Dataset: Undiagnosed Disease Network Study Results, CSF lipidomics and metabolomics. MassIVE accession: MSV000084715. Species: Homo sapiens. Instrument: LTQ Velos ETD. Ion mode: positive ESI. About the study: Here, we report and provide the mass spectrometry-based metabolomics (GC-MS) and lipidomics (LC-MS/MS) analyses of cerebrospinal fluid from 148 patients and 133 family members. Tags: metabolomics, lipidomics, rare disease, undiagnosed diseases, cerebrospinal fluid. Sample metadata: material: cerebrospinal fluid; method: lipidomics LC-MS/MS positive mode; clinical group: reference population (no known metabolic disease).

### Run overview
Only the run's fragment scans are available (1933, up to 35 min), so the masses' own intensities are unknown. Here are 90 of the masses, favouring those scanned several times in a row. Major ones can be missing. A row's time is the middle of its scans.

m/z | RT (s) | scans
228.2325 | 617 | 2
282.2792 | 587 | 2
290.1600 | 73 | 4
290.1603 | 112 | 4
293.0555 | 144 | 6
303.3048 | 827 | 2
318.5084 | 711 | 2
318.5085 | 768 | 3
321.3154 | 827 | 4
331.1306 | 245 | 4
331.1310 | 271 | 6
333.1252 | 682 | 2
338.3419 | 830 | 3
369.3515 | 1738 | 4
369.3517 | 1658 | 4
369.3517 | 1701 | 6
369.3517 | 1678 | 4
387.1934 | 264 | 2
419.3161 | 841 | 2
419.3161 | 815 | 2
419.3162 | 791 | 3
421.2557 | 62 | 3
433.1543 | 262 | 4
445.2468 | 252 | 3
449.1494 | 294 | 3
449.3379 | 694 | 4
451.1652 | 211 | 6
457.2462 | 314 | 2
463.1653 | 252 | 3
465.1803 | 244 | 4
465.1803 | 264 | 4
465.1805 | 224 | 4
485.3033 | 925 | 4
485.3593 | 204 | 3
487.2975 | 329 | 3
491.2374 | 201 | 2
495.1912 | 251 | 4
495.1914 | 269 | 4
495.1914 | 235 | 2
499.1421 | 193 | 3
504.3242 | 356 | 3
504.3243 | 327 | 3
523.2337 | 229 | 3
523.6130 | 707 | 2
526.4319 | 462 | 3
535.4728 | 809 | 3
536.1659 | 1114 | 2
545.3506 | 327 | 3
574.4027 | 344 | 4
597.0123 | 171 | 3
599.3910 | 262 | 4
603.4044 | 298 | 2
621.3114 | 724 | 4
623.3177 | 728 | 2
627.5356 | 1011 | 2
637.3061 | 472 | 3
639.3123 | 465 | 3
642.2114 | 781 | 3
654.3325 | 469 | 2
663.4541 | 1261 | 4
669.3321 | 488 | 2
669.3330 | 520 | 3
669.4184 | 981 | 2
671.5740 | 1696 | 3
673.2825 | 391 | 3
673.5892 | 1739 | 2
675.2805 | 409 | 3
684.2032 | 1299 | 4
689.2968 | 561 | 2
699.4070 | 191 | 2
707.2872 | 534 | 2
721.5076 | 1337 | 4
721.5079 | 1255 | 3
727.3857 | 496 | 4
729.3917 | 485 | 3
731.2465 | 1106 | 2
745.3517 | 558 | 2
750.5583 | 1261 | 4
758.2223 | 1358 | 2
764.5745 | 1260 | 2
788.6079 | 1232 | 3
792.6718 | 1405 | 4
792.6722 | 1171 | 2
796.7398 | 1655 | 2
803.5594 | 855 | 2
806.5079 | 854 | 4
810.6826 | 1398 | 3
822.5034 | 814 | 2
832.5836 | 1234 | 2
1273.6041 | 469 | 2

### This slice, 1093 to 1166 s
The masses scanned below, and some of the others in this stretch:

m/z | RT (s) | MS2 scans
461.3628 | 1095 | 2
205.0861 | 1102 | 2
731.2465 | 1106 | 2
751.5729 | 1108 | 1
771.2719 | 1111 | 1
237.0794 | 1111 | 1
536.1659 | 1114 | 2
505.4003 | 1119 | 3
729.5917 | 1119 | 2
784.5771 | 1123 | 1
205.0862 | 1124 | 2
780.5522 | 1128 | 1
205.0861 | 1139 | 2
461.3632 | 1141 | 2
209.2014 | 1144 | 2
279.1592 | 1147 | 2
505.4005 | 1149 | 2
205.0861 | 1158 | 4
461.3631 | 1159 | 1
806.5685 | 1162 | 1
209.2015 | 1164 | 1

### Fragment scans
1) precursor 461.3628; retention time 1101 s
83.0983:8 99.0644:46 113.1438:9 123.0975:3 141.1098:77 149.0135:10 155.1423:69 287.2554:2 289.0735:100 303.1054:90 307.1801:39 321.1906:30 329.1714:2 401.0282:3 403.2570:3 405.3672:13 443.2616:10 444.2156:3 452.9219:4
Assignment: Composition C29H49O4+; not identified further. A better scan would help confirm this. Some main peaks are unassigned, so the spectrum may be mixed.

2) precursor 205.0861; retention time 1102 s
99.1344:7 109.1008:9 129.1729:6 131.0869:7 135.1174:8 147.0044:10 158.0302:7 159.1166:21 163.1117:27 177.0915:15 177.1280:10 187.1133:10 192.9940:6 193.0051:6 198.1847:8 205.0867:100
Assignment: Ion formula probably C12H13O3+. A better scan would help confirm this.

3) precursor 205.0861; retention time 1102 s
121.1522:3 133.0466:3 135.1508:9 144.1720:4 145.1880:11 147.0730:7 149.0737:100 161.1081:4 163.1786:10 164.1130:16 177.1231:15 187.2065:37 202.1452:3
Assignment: Ion formula probably C12H13O3+. A better scan would help confirm this. Some main peaks are unassigned, so the spectrum may be mixed.

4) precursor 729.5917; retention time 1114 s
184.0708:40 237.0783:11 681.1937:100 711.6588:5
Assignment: Ion formula probably C41H82N2O6P+. Some main peaks are unassigned, so the spectrum may be mixed.

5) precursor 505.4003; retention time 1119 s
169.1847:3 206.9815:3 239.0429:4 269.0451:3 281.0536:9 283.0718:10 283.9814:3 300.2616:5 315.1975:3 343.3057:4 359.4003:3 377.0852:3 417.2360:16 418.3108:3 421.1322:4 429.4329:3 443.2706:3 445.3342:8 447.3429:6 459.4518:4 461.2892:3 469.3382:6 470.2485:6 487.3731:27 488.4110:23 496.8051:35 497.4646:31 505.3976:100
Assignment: Ion formula probably C30H53N2O4+. A better scan would help confirm this. Some main peaks are unassigned, so the spectrum may be mixed.

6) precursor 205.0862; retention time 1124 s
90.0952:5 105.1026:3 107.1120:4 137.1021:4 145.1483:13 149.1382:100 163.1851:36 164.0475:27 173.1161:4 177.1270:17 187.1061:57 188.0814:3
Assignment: Ion formula probably C12H13O3+. A better scan would help confirm this. Some main peaks are unassigned, so the spectrum may be mixed.

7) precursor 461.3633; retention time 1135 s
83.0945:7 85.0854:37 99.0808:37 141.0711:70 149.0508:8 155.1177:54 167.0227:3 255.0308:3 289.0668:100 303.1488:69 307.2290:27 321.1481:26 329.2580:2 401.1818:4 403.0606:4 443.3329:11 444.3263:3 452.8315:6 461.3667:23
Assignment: Composition C29H49O4+; not identified further. A better scan would help confirm this. Some main peaks are unassigned, so the spectrum may be mixed.

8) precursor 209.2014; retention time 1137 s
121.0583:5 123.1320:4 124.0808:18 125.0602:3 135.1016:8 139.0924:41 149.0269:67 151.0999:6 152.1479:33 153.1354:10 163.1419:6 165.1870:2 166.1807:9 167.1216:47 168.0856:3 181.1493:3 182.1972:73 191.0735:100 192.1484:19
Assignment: Composition C13H25N2+; not identified further. A better scan would help confirm this. Some main peaks are unassigned, so the spectrum may be mixed.

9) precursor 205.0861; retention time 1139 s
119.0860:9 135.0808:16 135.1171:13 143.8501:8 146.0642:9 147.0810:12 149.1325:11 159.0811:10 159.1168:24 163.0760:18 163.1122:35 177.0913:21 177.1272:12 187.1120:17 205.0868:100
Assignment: Ion formula probably C12H13O3+. A better scan would help confirm this.

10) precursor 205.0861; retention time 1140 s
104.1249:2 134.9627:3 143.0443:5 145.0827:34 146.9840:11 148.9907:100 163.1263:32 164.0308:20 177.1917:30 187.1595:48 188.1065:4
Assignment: Composition C12H13O3+; not identified further. A better scan would help confirm this. Some main peaks are unassigned, so the spectrum may be mixed.

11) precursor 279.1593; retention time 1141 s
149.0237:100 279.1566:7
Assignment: C16H23O4+; most likely C16H22O4 as [M+H]+. No structure assigned. Likely class: Benzene and substituted derivatives.
Peaks:
- m/z 279.1566 C16H23O4+ precursor
- m/z 149.0237 C8H5O3+ (loss of C8H18O)

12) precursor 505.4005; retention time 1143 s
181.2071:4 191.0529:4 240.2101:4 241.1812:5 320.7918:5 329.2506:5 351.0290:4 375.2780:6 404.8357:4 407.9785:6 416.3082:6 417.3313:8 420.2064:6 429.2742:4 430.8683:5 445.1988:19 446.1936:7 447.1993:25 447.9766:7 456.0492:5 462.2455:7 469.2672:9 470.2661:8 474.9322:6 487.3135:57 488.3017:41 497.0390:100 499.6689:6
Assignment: Ion formula probably C30H53N2O4+. A better scan would help confirm this. Some main peaks are unassigned, so the spectrum may be mixed.

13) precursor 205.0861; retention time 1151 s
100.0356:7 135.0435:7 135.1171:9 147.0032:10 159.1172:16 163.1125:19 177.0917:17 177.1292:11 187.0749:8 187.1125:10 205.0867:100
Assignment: Ion formula probably C12H13O3+. A better scan would help confirm this.

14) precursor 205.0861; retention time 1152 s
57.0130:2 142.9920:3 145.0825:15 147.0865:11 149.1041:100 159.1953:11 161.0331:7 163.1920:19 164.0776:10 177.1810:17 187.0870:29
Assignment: Ion formula probably C12H13O3+. A better scan would help confirm this. Some main peaks are unassigned, so the spectrum may be mixed.

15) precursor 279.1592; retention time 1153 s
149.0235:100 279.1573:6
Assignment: C16H23O4+; most likely C16H22O4 as [M+H]+. No structure assigned.
Chance of each structure for C16H22O4 [M+H]+:
- Octyl hydrogen phthalate, CCCCCCCCOC(=O)c1ccccc1C(=O)O, p=0.32
- Dibutyl phthalate, CCCCOC(=O)c1ccccc1C(=O)OCCCC, p=0.07
- Diisobutyl phthalate, CC(C)COC(=O)c1ccccc1C(=O)OCC(C)C, p=0.06
- none of these, p=0.55
Peaks:
- m/z 279.1573 C16H23O4+ precursor
- m/z 149.0235 C8H5O3+ (loss of C8H18O)

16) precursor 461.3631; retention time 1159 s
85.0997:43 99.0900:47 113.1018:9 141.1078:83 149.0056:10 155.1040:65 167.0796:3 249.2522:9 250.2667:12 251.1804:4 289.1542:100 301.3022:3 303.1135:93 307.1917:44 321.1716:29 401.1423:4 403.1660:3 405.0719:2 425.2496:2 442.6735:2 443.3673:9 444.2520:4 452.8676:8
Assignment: Composition C29H49O4+; not identified further. A better scan would help confirm this. Some main peaks are unassigned, so the spectrum may be mixed.

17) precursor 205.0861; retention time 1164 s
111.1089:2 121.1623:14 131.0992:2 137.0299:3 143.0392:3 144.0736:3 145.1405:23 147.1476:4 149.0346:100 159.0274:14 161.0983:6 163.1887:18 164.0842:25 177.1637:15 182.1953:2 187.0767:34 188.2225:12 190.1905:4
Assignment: Ion formula probably C12H13O3+. A better scan would help confirm this. Some main peaks are unassigned, so the spectrum may be mixed.

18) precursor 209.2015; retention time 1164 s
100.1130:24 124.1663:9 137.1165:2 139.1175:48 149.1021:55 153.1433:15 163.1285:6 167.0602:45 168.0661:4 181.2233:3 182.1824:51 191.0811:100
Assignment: Composition C13H25N2+; not identified further. A better scan would help confirm this. Some main peaks are unassigned, so the spectrum may be mixed.

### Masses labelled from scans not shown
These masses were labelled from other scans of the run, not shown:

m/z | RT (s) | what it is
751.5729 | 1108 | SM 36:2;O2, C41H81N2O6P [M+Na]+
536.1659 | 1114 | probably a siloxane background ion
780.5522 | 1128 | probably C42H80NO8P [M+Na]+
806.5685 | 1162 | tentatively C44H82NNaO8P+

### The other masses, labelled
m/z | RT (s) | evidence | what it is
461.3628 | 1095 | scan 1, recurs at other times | probably C29H49O4+ (the spectrum may be mixed) (perhaps background, or a peak's tail)
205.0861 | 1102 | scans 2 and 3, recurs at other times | tentatively C12H13O3+ (perhaps background, or a peak's tail)
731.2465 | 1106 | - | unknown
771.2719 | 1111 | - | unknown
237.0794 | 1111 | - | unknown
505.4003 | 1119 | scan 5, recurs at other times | tentatively C30H53N2O4+ (the spectrum may be mixed) (perhaps background, or a peak's tail)
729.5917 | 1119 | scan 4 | tentatively C41H82N2O6P+ (the spectrum may be mixed)
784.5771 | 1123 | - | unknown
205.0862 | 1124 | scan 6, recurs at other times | tentatively C12H13O3+ (the spectrum may be mixed) (perhaps background, or a peak's tail)
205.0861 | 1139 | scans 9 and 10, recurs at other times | tentatively C12H13O3+ (perhaps background, or a peak's tail)
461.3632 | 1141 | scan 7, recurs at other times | probably C29H49O4+ (the spectrum may be mixed) (perhaps background, or a peak's tail)
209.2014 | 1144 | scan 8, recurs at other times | probably C13H25N2+ (the spectrum may be mixed) (perhaps background, or a peak's tail)
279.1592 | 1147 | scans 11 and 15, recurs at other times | probably C16H22O4 [M+H]+ (perhaps background, or a peak's tail)
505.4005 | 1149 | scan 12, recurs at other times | tentatively C30H53N2O4+ (the spectrum may be mixed) (perhaps background, or a peak's tail)
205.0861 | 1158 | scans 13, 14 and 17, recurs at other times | tentatively C12H13O3+ (perhaps background, or a peak's tail)
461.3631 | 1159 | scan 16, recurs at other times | probably C29H49O4+ (the spectrum may be mixed) (perhaps background, or a peak's tail)
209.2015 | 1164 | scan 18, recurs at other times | probably C13H25N2+ (the spectrum may be mixed) (perhaps background, or a peak's tail)